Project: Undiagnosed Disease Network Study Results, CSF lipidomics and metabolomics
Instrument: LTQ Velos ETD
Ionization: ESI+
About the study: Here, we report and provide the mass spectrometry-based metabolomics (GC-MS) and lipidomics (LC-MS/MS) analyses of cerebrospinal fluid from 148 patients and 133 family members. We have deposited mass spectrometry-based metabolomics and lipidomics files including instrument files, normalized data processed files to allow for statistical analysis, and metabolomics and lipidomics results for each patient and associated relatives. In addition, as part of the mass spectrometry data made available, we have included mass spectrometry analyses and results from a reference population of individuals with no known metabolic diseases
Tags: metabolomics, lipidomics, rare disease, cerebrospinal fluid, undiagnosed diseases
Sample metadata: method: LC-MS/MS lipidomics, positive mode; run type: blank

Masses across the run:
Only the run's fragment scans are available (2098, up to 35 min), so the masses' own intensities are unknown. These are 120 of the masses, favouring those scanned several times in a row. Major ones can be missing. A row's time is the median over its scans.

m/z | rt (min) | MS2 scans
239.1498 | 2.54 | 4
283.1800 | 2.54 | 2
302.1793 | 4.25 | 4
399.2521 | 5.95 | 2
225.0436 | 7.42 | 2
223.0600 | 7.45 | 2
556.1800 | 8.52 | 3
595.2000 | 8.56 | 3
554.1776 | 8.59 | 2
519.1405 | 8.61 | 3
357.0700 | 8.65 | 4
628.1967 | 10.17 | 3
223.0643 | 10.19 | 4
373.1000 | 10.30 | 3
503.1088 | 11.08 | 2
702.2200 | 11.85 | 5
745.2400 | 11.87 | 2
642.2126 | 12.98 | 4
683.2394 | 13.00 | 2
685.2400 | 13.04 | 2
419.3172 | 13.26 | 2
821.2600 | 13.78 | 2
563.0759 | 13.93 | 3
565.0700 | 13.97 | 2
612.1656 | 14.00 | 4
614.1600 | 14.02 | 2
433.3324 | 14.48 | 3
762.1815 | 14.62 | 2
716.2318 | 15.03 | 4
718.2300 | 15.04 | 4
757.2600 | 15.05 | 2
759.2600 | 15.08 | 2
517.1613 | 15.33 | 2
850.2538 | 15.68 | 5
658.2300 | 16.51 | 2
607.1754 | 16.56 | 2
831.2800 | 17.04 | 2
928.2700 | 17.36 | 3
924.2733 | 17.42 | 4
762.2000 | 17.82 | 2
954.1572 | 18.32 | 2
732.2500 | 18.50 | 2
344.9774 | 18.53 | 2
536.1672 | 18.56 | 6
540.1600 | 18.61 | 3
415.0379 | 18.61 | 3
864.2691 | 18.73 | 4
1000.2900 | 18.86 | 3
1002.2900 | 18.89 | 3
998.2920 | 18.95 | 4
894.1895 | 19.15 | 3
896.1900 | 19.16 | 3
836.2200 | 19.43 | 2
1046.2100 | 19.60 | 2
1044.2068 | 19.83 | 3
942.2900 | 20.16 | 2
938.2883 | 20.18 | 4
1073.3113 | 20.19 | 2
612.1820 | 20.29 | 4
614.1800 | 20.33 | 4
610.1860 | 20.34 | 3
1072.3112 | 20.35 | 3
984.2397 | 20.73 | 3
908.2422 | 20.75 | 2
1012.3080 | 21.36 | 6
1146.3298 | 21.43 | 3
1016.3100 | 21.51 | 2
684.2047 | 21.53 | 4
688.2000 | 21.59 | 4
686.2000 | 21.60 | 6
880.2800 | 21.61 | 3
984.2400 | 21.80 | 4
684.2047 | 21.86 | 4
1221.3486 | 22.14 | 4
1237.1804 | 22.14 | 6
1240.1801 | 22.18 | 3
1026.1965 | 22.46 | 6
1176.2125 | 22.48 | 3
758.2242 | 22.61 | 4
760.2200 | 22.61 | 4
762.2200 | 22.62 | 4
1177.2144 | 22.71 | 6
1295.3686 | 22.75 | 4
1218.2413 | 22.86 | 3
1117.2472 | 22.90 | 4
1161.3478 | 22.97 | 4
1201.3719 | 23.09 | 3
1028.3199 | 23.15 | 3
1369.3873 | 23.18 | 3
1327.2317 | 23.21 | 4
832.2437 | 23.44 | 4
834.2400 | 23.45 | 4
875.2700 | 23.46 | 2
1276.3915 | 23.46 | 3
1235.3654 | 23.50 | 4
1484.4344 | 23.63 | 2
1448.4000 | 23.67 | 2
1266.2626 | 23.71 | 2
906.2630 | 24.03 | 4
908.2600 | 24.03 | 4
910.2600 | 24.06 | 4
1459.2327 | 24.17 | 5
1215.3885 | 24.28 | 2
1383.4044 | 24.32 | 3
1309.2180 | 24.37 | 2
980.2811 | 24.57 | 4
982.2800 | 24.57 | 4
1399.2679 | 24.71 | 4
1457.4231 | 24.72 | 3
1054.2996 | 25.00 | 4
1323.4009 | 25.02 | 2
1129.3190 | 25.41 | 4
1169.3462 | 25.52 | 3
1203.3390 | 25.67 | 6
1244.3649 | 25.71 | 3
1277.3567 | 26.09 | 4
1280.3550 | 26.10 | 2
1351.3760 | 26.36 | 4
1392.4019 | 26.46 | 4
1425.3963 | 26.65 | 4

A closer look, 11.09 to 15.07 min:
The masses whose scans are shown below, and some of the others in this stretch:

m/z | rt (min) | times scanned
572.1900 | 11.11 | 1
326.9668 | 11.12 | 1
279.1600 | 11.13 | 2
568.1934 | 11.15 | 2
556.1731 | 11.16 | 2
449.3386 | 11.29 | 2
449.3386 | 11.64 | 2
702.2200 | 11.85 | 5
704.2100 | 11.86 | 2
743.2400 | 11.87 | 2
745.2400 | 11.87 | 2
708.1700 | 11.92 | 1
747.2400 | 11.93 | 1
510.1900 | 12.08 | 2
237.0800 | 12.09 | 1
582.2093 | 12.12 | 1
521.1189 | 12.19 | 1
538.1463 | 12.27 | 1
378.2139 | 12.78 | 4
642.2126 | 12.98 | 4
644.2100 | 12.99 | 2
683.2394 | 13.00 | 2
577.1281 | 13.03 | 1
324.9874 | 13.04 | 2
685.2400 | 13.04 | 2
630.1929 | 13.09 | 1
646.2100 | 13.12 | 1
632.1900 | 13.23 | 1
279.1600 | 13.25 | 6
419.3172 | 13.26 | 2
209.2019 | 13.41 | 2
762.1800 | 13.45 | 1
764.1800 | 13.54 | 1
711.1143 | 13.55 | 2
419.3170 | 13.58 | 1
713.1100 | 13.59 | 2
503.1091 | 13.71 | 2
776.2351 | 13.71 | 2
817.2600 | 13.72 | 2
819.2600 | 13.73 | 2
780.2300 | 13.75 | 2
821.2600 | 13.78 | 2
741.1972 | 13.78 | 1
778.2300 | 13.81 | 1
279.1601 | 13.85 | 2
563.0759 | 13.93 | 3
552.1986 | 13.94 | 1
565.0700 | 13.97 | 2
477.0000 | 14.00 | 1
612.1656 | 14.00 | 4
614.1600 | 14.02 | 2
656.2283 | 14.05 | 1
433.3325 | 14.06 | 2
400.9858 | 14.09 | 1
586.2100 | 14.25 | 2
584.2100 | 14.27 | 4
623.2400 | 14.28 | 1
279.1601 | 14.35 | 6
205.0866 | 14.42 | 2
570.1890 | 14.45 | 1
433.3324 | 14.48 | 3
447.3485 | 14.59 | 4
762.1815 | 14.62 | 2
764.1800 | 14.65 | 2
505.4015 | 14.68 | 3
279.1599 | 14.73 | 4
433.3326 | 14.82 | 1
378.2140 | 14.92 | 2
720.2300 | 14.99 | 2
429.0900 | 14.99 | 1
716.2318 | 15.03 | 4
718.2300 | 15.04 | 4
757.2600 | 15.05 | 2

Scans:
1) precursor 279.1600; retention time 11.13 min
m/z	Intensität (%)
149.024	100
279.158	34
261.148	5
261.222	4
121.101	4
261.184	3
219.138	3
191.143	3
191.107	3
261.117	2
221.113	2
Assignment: C16H23O4+; most likely C16H22O4 as [M+H]+. No structure assigned. Likely class: Benzene and substituted derivatives.
Peak formulas, by exact mass: 279.158 C16H23O4+ (precursor); 261.148 C16H21O3+ (H2O lost); 149.024 C8H5O3+

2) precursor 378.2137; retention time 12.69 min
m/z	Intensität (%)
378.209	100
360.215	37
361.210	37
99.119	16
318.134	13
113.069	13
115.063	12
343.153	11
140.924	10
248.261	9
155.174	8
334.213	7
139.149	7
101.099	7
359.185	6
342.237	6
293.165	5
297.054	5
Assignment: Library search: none. Formula: undetermined. Neutral losses: HCl to 342.237. Low-mass fragments fit 139.149 C10H19+.

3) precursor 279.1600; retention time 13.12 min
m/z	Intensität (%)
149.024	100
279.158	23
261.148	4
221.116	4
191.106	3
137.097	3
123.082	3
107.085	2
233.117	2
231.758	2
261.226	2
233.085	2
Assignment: C16H23O4+; most likely C16H22O4 as [M+H]+. No structure assigned. Likely class: Benzene and substituted derivatives.
Peak formulas, by exact mass: 279.158 C16H23O4+ (precursor); 149.024 C8H5O3+

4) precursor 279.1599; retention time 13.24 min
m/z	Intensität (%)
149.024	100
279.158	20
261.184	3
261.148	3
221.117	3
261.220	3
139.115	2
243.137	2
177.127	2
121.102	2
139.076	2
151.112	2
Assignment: C16H23O4+; most likely C16H22O4 as [M+H]+. No structure assigned. Likely class: Benzene and substituted derivatives.
Peak formulas, by exact mass: 279.158 C16H23O4+ (precursor); 149.024 C8H5O3+

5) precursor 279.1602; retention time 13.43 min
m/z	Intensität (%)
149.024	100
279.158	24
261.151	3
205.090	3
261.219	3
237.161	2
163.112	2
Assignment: C16H23O4+; most likely C16H22O4 as [M+H]+. No structure assigned. Likely class: Benzene and substituted derivatives.
Peak formulas, by exact mass: 279.158 C16H23O4+ (precursor); 149.024 C8H5O3+

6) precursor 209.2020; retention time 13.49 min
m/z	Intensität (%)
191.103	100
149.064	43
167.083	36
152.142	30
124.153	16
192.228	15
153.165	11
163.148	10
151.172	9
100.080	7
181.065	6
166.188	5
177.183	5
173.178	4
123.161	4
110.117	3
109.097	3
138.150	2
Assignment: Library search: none. Formula: undetermined. Low-mass fragments fit 163.148 C12H19+, 153.165 C11H21+.

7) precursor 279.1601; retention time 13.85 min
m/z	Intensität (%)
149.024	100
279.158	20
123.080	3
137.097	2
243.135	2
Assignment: C16H23O4+; most likely C16H22O4 as [M+H]+. No structure assigned. Likely class: Benzene and substituted derivatives.
Candidates for C16H22O4 [M+H]+, with the chance of each: Dibutyl phthalate, CCCCOC(=O)c1ccccc1C(=O)OCCCC: 29%; Diisobutyl phthalate, CC(C)COC(=O)c1ccccc1C(=O)OCC(C)C: 6%; Octyl hydrogen phthalate, CCCCCCCCOC(=O)c1ccccc1C(=O)O: 4%; something else: 61%
Peak formulas, by exact mass: 279.158 C16H23O4+ (precursor); 149.024 C8H5O3+

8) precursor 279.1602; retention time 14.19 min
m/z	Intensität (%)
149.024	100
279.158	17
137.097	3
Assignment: Tentatively Dibutyl phthalate, CCCCOC(=O)c1ccccc1C(=O)OCCCC or a related isomer (C16H22O4, [M+H]+). Likely class: Benzene and substituted derivatives.
Peak formulas, by exact mass: 279.158 C16H23O4+ (precursor); 149.024 C8H5O3+

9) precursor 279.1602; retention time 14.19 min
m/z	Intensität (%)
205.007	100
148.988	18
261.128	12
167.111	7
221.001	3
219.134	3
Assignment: Ion formula C16H23O4+; adduct and structure open. This scan alone may not settle the call. Some main peaks are unassigned, so the spectrum may be mixed.

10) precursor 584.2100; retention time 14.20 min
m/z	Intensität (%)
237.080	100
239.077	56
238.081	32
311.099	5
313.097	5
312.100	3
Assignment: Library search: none. Tentative formulas, best first: C28H35NNaO11+ 0.34.

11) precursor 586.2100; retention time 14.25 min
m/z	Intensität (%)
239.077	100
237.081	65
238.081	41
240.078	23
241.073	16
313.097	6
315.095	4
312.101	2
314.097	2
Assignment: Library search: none. Tentative formulas, best first: C30H36NO9S+ 0.26.

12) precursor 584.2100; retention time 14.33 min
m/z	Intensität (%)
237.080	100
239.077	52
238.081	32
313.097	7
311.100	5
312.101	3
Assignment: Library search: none. Tentative formulas, best first: C28H35NNaO11+ 0.32.

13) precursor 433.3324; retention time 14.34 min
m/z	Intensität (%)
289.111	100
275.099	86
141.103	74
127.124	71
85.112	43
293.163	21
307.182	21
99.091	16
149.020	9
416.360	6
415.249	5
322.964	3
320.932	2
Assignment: Tentative composition C27H45O4+. This scan alone may not settle the call. Some main peaks are unassigned, so the spectrum may be mixed.

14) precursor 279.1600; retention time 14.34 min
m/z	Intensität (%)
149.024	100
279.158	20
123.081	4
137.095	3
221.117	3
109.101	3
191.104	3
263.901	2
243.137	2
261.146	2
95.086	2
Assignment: Tentatively Dibutyl phthalate, CCCCOC(=O)c1ccccc1C(=O)OCCCC or a related isomer (C16H22O4, [M+H]+). Likely class: Benzene and substituted derivatives.
Peak formulas, by exact mass: 279.158 C16H23O4+ (precursor); 149.024 C8H5O3+

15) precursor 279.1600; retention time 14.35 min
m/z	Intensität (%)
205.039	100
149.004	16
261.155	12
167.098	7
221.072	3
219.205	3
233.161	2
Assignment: Ion formula C16H23O4+; adduct and structure open. This scan alone may not settle the call. Some main peaks are unassigned, so the spectrum may be mixed.

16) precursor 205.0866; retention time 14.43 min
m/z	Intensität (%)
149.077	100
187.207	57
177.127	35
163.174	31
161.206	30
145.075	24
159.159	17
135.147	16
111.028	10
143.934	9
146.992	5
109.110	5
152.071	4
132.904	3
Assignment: Tentative composition C12H13O3+. This scan alone may not settle the call. Some main peaks are unassigned, so the spectrum may be mixed.

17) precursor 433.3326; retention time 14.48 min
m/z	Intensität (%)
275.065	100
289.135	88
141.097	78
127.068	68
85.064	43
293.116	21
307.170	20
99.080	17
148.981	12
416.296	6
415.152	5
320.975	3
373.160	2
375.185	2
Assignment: Tentative composition C27H45O4+. This scan alone may not settle the call. Some main peaks are unassigned, so the spectrum may be mixed.

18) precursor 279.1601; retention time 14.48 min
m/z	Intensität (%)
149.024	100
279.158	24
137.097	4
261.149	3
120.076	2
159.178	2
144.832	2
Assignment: C16H23O4+; most likely C16H22O4 as [M+H]+. No structure assigned. Likely class: Benzene and substituted derivatives.
Candidates for C16H22O4 [M+H]+, with the chance of each: Dibutyl phthalate, CCCCOC(=O)c1ccccc1C(=O)OCCCC: 26%; Diisobutyl phthalate, CC(C)COC(=O)c1ccccc1C(=O)OCC(C)C: 6%; Octyl hydrogen phthalate, CCCCCCCCOC(=O)c1ccccc1C(=O)O: 4%; something else: 64%
Peak formulas, by exact mass: 279.158 C16H23O4+ (precursor); 149.024 C8H5O3+; 137.097 C9H13O+

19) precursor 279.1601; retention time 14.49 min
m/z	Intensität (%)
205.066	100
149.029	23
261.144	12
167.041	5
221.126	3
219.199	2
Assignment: Ion formula C16H23O4+; adduct and structure open. This scan alone may not settle the call. Some main peaks are unassigned, so the spectrum may be mixed.

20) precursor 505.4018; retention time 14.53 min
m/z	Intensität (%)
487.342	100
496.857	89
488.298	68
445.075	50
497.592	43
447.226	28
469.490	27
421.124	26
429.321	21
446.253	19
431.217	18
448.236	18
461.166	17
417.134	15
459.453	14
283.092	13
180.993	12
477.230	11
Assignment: Tentative composition C30H53N2O4+. This scan alone may not settle the call.

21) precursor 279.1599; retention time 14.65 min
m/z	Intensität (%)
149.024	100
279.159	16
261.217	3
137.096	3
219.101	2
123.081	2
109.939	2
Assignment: Tentatively Dibutyl phthalate, CCCCOC(=O)c1ccccc1C(=O)OCCCC or a related isomer (C16H22O4, [M+H]+). Likely class: Benzene and substituted derivatives.
Peak formulas, by exact mass: 279.159 C16H23O4+ (precursor); 149.024 C8H5O3+

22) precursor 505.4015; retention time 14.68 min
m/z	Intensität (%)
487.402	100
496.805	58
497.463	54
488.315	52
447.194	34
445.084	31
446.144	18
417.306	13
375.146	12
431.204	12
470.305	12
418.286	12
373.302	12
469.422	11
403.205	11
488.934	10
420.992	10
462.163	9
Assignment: Tentative composition C30H53N2O4+. This scan alone may not settle the call.

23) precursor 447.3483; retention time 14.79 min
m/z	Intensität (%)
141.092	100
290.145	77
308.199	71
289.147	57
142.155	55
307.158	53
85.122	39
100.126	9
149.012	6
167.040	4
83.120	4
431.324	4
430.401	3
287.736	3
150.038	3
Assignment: Tentative composition C28H47O4+. This scan alone may not settle the call. Some main peaks are unassigned, so the spectrum may be mixed.

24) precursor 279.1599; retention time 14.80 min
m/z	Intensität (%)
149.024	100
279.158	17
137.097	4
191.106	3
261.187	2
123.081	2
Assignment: Tentatively Dibutyl phthalate, CCCCOC(=O)c1ccccc1C(=O)OCCCC or a related isomer (C16H22O4, [M+H]+). Likely class: Benzene and substituted derivatives.
Peak formulas, by exact mass: 279.158 C16H23O4+ (precursor); 149.024 C8H5O3+

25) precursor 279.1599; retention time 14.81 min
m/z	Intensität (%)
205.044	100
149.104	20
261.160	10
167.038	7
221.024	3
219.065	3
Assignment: Ion formula C16H23O4+; adduct and structure open. This scan alone may not settle the call. Some main peaks are unassigned, so the spectrum may be mixed.

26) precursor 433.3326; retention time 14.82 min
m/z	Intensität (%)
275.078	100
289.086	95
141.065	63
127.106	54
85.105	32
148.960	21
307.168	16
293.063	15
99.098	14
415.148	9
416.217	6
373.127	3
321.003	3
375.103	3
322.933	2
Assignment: Tentative composition C27H45O4+. This scan alone may not settle the call. Some main peaks are unassigned, so the spectrum may be mixed.

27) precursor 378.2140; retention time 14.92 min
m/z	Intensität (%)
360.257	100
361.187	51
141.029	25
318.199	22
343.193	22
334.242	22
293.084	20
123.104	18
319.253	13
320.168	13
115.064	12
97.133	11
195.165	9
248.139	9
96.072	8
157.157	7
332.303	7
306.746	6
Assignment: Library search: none. Formula: undetermined. Neutral losses: NH3 to 361.187. Low-mass fragments fit 141.029 C5H5N2O3+.

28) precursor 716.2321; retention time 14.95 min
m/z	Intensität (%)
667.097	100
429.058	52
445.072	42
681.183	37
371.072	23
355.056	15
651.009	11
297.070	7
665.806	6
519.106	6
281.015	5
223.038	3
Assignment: Likely siloxane background ion. This scan alone may not settle the call.

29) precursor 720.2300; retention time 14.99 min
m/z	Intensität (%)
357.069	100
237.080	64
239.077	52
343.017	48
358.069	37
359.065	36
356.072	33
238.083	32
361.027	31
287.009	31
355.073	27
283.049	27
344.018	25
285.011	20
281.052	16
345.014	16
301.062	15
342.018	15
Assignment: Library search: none. Tentative formulas, best first: C37H38NO14+ 0.14.

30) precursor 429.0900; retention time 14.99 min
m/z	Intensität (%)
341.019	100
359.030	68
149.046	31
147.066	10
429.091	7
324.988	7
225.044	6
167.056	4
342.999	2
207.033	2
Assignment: Likely siloxane background ion.

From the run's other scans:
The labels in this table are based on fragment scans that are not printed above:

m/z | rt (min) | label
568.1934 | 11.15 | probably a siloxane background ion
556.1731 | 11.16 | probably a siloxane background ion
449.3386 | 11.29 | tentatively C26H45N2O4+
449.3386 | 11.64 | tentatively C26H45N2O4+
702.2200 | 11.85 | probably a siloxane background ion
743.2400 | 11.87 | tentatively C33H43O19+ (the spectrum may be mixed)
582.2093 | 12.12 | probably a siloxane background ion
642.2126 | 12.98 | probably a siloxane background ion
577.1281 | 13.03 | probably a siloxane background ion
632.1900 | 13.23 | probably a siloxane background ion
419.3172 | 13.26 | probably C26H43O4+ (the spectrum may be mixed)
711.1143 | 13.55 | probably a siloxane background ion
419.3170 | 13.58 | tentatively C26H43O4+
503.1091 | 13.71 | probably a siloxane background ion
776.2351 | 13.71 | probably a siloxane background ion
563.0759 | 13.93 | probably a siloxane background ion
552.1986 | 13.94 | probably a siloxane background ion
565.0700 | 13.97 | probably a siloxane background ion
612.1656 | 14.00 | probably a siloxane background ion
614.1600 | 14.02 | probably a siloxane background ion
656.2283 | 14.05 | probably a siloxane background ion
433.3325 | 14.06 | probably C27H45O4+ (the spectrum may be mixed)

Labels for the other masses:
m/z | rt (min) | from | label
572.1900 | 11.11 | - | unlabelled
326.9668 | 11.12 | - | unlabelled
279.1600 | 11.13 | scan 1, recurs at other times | probably C16H22O4 [M+H]+ (perhaps background, or a peak's tail)
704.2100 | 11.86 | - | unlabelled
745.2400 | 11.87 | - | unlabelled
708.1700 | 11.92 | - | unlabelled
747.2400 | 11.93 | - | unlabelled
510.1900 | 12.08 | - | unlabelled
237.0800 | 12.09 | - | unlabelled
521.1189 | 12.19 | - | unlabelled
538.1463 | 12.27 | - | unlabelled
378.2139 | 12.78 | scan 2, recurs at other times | unlabelled (perhaps background, or a peak's tail)
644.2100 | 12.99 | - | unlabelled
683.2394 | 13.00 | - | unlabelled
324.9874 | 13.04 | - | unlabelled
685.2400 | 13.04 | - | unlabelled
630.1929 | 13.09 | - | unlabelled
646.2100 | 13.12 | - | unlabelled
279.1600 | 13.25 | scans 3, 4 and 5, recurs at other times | probably C16H22O4 [M+H]+ (perhaps background, or a peak's tail)
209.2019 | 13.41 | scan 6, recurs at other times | unlabelled (perhaps background, or a peak's tail)
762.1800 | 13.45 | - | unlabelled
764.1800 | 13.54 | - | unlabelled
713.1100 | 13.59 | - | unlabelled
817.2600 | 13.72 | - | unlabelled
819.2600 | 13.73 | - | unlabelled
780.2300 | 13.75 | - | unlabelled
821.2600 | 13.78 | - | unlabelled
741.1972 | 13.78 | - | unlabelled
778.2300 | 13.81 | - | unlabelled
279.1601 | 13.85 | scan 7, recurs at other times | probably C16H22O4 [M+H]+ (perhaps background, or a peak's tail)
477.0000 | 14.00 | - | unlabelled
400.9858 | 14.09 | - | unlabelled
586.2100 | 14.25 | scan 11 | unlabelled
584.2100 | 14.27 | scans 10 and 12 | unlabelled
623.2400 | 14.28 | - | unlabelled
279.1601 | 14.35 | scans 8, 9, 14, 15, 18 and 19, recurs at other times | tentatively Dibutyl phthalate or an isomer, C16H22O4 [M+H]+, usually a lab contaminant (perhaps background, or a peak's tail)
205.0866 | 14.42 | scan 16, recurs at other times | tentatively C12H13O3+ (the spectrum may be mixed) (perhaps background, or a peak's tail)
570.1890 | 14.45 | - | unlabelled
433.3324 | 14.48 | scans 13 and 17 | tentatively C27H45O4+ (the spectrum may be mixed)
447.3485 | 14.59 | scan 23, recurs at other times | tentatively C28H47O4+ (the spectrum may be mixed) (perhaps background, or a peak's tail)
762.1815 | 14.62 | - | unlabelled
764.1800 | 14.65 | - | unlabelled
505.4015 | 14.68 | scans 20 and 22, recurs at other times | tentatively C30H53N2O4+ (perhaps background, or a peak's tail)
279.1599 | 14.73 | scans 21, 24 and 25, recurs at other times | tentatively Dibutyl phthalate or an isomer, C16H22O4 [M+H]+, usually a lab contaminant (perhaps background, or a peak's tail)
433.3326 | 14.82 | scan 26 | tentatively C27H45O4+ (the spectrum may be mixed)
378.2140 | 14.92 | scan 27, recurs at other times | unlabelled (perhaps background, or a peak's tail)
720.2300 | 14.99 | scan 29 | unlabelled
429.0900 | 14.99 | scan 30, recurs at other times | probably a siloxane background ion (perhaps background, or a peak's tail)
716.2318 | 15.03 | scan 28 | probably a siloxane background ion
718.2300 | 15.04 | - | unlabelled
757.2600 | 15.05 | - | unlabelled